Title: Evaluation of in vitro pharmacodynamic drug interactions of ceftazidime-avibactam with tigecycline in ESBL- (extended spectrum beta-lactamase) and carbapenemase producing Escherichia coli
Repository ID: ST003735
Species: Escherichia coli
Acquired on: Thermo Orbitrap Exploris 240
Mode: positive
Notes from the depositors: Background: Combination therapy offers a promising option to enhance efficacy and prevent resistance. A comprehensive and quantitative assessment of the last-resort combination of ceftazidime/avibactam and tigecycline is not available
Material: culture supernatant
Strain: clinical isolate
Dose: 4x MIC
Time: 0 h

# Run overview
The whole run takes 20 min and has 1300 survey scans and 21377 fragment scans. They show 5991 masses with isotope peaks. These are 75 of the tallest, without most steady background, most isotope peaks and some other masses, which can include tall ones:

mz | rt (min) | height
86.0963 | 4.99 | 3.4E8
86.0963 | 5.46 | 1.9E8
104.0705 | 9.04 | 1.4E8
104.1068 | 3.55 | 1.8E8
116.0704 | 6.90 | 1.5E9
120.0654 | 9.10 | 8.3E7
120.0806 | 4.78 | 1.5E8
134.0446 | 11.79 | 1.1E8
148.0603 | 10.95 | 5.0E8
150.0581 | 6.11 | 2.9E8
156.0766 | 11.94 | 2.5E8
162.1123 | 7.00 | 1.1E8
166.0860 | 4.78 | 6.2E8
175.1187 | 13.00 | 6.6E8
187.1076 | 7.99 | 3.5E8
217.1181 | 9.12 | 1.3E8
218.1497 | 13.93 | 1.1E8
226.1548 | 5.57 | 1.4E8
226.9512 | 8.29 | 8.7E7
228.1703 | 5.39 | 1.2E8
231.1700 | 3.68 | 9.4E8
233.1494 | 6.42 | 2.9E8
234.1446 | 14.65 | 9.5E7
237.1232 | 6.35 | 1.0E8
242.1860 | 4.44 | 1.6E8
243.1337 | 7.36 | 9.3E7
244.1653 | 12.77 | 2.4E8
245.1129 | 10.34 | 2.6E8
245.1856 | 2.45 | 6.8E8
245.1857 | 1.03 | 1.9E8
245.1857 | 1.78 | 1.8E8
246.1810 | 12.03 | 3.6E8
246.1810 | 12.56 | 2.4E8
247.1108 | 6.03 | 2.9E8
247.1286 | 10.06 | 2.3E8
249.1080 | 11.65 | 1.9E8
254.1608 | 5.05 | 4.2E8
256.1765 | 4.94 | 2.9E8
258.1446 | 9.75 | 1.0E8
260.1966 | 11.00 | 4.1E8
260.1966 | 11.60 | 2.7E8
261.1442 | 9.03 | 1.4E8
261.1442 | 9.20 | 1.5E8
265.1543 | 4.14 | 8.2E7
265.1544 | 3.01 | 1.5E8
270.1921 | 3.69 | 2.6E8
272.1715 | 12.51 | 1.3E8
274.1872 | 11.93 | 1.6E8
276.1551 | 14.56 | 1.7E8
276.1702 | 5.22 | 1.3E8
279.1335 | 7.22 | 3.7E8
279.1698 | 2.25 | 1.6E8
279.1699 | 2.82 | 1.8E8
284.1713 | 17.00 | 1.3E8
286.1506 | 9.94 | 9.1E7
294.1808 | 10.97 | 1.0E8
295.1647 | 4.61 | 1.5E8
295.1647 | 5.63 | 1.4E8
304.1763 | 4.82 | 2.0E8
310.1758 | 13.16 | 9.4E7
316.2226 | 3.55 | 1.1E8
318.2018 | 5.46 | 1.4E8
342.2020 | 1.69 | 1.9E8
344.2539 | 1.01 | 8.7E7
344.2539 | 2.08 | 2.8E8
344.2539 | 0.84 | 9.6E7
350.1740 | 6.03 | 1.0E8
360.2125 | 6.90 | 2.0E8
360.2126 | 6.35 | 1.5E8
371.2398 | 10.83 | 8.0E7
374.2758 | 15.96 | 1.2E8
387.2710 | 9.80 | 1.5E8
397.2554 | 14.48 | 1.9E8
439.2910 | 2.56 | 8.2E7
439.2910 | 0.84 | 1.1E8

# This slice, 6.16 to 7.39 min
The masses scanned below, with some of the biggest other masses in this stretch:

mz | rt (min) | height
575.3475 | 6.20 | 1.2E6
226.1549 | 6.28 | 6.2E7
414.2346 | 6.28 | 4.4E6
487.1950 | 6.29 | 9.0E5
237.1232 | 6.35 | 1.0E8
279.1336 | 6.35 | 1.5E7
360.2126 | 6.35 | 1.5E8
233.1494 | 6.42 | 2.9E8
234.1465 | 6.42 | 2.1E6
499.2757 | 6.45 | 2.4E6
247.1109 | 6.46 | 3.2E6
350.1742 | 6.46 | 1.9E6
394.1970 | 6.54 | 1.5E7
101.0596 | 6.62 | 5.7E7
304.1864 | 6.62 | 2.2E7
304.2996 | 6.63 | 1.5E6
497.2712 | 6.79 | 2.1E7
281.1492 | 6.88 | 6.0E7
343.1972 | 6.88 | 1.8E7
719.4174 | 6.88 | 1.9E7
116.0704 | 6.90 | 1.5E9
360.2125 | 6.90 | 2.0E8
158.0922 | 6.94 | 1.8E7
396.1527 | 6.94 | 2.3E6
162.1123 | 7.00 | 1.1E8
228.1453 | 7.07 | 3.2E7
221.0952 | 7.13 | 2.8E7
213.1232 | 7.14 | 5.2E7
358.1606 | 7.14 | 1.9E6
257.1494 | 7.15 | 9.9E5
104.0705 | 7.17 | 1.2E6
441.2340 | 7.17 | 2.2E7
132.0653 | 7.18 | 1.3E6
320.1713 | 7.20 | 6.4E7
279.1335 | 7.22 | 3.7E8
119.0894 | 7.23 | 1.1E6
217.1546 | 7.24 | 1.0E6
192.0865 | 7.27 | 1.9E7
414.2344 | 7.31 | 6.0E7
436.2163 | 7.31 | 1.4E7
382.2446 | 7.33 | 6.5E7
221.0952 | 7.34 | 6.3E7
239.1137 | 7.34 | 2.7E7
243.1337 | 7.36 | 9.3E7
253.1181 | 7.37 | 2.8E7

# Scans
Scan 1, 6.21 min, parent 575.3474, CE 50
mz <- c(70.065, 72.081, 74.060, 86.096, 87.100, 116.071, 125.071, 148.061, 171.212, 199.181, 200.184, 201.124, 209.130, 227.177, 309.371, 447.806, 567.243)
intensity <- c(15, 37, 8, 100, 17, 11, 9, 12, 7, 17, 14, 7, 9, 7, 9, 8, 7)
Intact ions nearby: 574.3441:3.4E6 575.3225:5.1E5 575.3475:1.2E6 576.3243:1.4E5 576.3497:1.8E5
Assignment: Ion C26H48N5O9+, likely [M+H]+ of C26H47N5O9; structure open. The selected precursor is its M+1 isotope peak. Confidence 0.92.

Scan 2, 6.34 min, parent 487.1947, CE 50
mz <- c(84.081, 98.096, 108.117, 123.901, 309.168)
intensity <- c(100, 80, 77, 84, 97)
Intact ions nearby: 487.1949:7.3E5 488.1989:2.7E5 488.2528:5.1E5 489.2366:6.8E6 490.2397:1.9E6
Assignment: Ion C22H32KN4O6+, likely [M+K]+ of C22H32N4O6; structure open. Another ion of the same compound would help confirm this. Confidence 0.92.
Peaks:
84.081 = C5H10N+
98.096 = C6H12N+
309.168 = C13H26KN4O2+

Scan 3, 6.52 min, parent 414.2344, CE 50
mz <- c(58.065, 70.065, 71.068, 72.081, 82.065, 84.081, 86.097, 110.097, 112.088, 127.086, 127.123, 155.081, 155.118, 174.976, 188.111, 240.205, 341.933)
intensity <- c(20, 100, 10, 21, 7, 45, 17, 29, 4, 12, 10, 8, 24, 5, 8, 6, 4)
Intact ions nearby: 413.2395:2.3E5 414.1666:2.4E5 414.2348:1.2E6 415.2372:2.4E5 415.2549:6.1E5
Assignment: [M+H]+ of C18H31N5O6; a weak lead is CC(N)C(=O)NC(C(=O)NCC(=O)N1CCCC1C(=O)NC(C)C(=O)O)C(C)C or something close to it. Confidence 0.51. Likely class: Polypeptides. This scan alone may not settle the call.
Peaks:
58.065 = C3H8N+
70.065 = C4H8N+
72.081 = C4H10N+
82.065 = C5H8N+
84.081 = C5H10N+
86.097 = C5H12N+
110.097 = C7H12N+
127.086 = C6H11N2O+
127.123 = C7H15N2+
155.081 = C7H11N2O2+
155.118 = C8H15N2O+
Structure candidates for C18H31N5O6 [M+H]+, most likely first:
CC(N)C(=O)NC(C(=O)NCC(=O)N1CCCC1C(=O)NC(C)C(=O)O)C(C)C: 35%
CC(NC(=O)C1CCCN1C(=O)CNC(=O)C(C)NC(=O)C(N)C(C)C)C(=O)O (in silico): 3%
none of these: 62%

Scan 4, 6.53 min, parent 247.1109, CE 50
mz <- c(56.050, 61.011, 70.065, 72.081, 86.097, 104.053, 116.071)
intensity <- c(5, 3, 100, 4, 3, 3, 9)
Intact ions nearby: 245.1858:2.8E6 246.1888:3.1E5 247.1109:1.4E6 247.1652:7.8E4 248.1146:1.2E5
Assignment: [M+H]+ of C10H18N2O3S; probably Methionylproline, CSCCC(N)C(=O)N1CCCC1C(=O)O or a near isomer. Confidence 0.73.
Peaks:
56.050 = C3H6N+
70.065 = C4H8N+
116.071 = C5H10NO2+

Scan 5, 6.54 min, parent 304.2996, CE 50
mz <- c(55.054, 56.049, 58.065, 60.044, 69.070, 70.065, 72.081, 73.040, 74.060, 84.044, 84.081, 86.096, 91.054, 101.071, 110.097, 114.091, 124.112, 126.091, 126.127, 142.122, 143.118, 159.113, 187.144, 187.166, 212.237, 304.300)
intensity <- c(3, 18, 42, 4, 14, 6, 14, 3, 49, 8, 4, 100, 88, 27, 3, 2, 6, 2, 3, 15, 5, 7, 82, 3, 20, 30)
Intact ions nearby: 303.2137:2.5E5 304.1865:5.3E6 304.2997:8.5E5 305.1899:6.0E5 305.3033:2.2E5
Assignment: [M]+ of C21H38N; probably Benzododecinium, CCCCCCCCCCCC[N+](C)(C)Cc1ccccc1 or a near isomer. Confidence 0.74. The spectrum may be mixed.
Peaks:
56.049 = C3H6N+
58.065 = C3H8N+
69.070 = C5H9+
70.065 = C4H8N+
72.081 = C4H10N+
84.081 = C5H10N+
86.096 = C5H12N+
91.054 = C7H7+
124.112 = C8H14N+
212.237 = C14H30N+ (loss of C7H8)
304.300 = C21H38N+ (precursor)

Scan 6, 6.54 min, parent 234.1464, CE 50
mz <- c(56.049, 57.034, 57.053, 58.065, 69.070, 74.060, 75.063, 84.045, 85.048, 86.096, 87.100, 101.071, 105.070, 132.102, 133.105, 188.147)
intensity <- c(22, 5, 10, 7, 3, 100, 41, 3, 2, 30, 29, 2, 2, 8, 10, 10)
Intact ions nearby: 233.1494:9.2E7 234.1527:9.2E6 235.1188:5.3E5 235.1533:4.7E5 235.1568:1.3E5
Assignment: Fragments with one fitting formula: 132.102 C6H14NO2+, 86.096 C5H12N+, 74.060 C3H8NO+, 58.065 C3H8N+, 56.049 C3H6N+. Commonly read as 86.096 (leucine or isoleucine immonium), though other structures fit. The spectrum may be mixed.

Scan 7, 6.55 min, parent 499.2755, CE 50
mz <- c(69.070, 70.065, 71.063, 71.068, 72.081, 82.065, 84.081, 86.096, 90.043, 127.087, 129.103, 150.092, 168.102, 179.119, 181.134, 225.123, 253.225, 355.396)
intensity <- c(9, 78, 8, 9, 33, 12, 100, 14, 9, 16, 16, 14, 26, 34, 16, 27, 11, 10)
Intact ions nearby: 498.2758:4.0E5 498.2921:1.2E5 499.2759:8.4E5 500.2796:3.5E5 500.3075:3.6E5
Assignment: Fragments with one fitting formula: 168.102 C9H14NO2+, 86.096 C5H12N+, 84.081 C5H10N+, 82.065 C5H8N+, 72.081 C4H10N+, 70.065 C4H8N+, 69.070 C5H9+. Commonly read as 84.081 (lysine or pipecolate immonium), 70.065 (proline immonium), though other structures fit.

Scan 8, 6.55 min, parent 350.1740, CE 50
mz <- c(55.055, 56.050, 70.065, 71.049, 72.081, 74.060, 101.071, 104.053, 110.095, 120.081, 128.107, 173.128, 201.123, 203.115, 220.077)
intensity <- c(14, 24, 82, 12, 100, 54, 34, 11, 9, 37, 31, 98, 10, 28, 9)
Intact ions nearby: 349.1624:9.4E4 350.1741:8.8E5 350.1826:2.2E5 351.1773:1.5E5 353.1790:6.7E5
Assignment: [M+H]+ of C14H27N3O5S; a weak lead is Thr-Val-Met, CSCCC(NC(=O)C(NC(=O)C(N)C(C)O)C(C)C)C(=O)O or something close to it. Confidence 0.63.
Peaks:
55.055 = C4H7+
56.050 = C3H6N+
70.065 = C4H8N+
71.049 = C4H7O+
72.081 = C4H10N+
74.060 = C3H8NO+
101.071 = C4H9N2O+
104.053 = C4H10NS+
110.095 = C7H12N+
120.081 = C8H10N+
128.107 = C7H14NO+
173.128 = C8H17N2O2+
201.123 = C9H17N2O3+

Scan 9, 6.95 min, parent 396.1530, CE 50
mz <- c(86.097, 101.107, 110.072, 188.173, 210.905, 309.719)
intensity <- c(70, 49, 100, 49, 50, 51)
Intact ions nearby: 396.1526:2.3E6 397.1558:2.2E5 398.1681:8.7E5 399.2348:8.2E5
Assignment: Ion C16H27KN3O6+, likely [M+K]+ of C16H27N3O6; structure open. Another ion of the same compound would help confirm this. Confidence 0.91.
Peaks:
86.097 = C5H12N+
101.107 = C5H13N2+
110.072 = C5H8N3+

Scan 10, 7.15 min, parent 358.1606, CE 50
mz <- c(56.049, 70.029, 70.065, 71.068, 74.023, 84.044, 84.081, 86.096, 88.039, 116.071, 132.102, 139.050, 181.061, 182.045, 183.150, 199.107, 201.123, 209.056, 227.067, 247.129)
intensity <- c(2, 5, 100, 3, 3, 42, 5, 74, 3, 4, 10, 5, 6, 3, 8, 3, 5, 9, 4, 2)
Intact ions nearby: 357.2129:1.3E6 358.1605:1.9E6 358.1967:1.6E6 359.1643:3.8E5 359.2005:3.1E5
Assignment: Ion C15H24N3O7+, likely [M+H]+ of C15H23N3O7; structure open. Confidence 0.79.
Peaks:
70.029 = C3H4NO+
70.065 = C4H8N+
84.044 = C4H6NO+
84.081 = C5H10N+
86.096 = C5H12N+
132.102 = C6H14NO2+
139.050 = C6H7N2O2+
181.061 = C8H9N2O3+
183.150 = C10H19N2O+
201.123 = C9H17N2O3+
209.056 = C9H9N2O4+
227.067 = C9H11N2O5+

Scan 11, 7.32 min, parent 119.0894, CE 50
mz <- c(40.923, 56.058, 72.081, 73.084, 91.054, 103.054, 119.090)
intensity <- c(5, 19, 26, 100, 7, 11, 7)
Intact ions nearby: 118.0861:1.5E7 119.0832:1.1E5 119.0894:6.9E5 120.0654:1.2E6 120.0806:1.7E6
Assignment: Losses from the precursor: CH2O2 to 73.084.

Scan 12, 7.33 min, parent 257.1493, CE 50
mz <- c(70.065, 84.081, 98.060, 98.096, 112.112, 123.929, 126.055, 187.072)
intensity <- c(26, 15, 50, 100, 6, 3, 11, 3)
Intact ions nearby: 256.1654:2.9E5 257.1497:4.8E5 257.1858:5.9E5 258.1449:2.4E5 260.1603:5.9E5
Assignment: Ion C12H21N2O4+, likely [M+H]+ of C12H20N2O4; structure open. Confidence 0.76. Likely class: Carboxylic acids and derivatives. The spectrum may be mixed.
Peaks:
70.065 = C4H8N+
84.081 = C5H10N+
98.060 = C5H8NO+
98.096 = C6H12N+
112.112 = C7H14N+
126.055 = C6H8NO2+
Structure candidates for C12H20N2O4 [M+H]+, most likely first:
CCC(C)C(NC(=O)CN1CCCC1=O)C(=O)O: 10%
CC(C)CC(NC(=O)C1CCCN1C=O)C(=O)O (in silico): 6%
CCC(C)C(NC(=O)C1CCCN1C=O)C(=O)O (in silico): 5%
CC(C)CC(NC(=O)CN1CCCC1=O)C(=O)O: 3%
none of these: 76%

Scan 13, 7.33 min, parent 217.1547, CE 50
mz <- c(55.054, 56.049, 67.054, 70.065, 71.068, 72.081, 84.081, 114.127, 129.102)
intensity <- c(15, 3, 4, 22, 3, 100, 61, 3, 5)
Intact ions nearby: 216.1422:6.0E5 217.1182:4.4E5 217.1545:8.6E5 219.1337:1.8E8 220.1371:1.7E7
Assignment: Ion C10H21N2O3+, likely [M+H]+ of C10H20N2O3; structure open. Confidence 0.87.
Peaks:
55.054 = C4H7+
70.065 = C4H8N+
72.081 = C4H10N+
84.081 = C5H10N+
129.102 = C6H13N2O+ (loss of C4H8O2)
Structure candidates for C10H20N2O3 [M+H]+, most likely first:
Valylvaline, CC(C)C(N)C(=O)NC(C(=O)O)C(C)C: 13%
none of these: 87%

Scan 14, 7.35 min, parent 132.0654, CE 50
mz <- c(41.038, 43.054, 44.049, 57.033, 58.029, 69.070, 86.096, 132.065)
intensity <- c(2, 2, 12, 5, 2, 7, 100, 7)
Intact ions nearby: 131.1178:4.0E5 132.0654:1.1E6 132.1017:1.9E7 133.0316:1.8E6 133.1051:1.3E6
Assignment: Composition C5H10NO3+; not identified further. Some main peaks are unassigned, so the spectrum may be mixed. The spectrum may be mixed.

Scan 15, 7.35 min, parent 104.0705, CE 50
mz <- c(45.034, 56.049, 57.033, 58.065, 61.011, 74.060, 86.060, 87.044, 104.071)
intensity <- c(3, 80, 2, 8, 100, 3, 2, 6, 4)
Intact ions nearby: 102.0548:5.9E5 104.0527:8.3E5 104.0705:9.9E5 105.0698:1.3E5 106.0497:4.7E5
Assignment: Ion C4H10NO2+, likely [M+H]+ of C4H9NO2; structure open. Some main peaks are unassigned, so the spectrum may be mixed.

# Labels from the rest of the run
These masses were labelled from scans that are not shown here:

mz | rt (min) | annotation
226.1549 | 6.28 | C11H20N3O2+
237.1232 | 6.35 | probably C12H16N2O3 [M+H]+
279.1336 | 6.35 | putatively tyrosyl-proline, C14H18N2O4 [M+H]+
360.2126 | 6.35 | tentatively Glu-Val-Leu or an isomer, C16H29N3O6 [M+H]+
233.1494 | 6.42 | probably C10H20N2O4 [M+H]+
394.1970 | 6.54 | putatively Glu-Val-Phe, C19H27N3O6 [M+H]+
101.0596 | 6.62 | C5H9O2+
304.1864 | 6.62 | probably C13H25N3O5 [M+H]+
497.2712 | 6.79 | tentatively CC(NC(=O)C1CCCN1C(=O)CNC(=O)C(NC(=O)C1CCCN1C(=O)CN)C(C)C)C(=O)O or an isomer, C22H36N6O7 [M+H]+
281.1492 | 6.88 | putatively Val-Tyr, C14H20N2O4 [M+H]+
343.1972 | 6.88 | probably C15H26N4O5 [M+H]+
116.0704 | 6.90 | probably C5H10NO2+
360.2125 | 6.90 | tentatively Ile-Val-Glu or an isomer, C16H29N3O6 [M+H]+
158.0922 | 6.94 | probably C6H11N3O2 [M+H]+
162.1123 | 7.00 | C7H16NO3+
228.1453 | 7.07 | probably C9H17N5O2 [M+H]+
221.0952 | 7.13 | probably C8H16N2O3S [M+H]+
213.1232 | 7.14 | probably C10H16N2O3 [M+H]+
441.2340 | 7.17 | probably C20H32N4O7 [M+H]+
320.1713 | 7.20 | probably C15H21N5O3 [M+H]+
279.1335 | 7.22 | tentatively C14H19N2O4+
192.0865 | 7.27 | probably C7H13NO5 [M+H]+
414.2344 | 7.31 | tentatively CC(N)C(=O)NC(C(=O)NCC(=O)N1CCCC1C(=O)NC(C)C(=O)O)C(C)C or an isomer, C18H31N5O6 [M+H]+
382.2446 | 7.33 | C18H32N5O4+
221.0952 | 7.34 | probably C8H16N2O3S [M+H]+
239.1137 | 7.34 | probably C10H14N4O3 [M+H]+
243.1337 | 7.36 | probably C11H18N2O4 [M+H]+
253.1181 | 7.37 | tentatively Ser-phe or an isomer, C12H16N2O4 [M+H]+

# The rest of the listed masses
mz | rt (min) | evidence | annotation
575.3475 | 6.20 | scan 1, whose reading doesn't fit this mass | no label
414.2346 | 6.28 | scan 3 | tentatively CC(N)C(=O)NC(C(=O)NCC(=O)N1CCCC1C(=O)NC(C)C(=O)O)C(C)C or an isomer, C18H31N5O6 [M+H]+
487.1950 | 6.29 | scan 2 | probably C22H32N4O6 [M+K]+
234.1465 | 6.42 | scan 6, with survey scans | probably an isotope peak of 233.1494
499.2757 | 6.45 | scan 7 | no label
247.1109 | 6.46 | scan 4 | likely Methionylproline or an isomer, C10H18N2O3S [M+H]+
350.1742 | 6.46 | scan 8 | tentatively Thr-Val-Met or an isomer, C14H27N3O5S [M+H]+
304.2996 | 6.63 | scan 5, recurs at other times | likely Benzododecinium or an isomer, C21H38N [M]+ (the spectrum may be mixed), usually a lab contaminant (perhaps background, or a peak's tail)
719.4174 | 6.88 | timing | probably [2M+H]+ of the molecule that gives 360.2125 (tentatively Ile-Val-Glu or an isomer)
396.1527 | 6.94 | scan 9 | probably C16H27N3O6 [M+K]+
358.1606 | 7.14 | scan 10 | probably C15H23N3O7 [M+H]+
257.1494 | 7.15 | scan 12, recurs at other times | probably C12H20N2O4 [M+H]+ (the spectrum may be mixed) (perhaps background, or a peak's tail)
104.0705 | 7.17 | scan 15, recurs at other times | probably C4H9NO2 [M+H]+ (the spectrum may be mixed) (perhaps background, or a peak's tail)
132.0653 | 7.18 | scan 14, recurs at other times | probably C5H10NO3+ (the spectrum may be mixed) (perhaps background, or a peak's tail)
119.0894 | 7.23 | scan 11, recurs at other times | no label (perhaps background, or a peak's tail)
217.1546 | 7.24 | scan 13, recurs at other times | probably C10H20N2O3 [M+H]+ (perhaps background, or a peak's tail)
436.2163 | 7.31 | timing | probably [M+Na]+ of the molecule that gives 414.2344 (C18H31N5O6)

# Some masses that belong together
- At 6.90 min, 2 masses probably come from one molecule, tentatively Ile-Val-Glu or an isomer (C16H29N3O6): 360.2125 [M+H]+ and 719.4174 [2M+H]+.
- At 7.31 min, 2 masses probably come from one molecule, tentatively CC(N)C(=O)NC(C(=O)NCC(=O)N1CCCC1C(=O)NC(C)C(=O)O)C(C)C or an isomer (C18H31N5O6): 414.2344 [M+H]+ and 436.2163 [M+Na]+.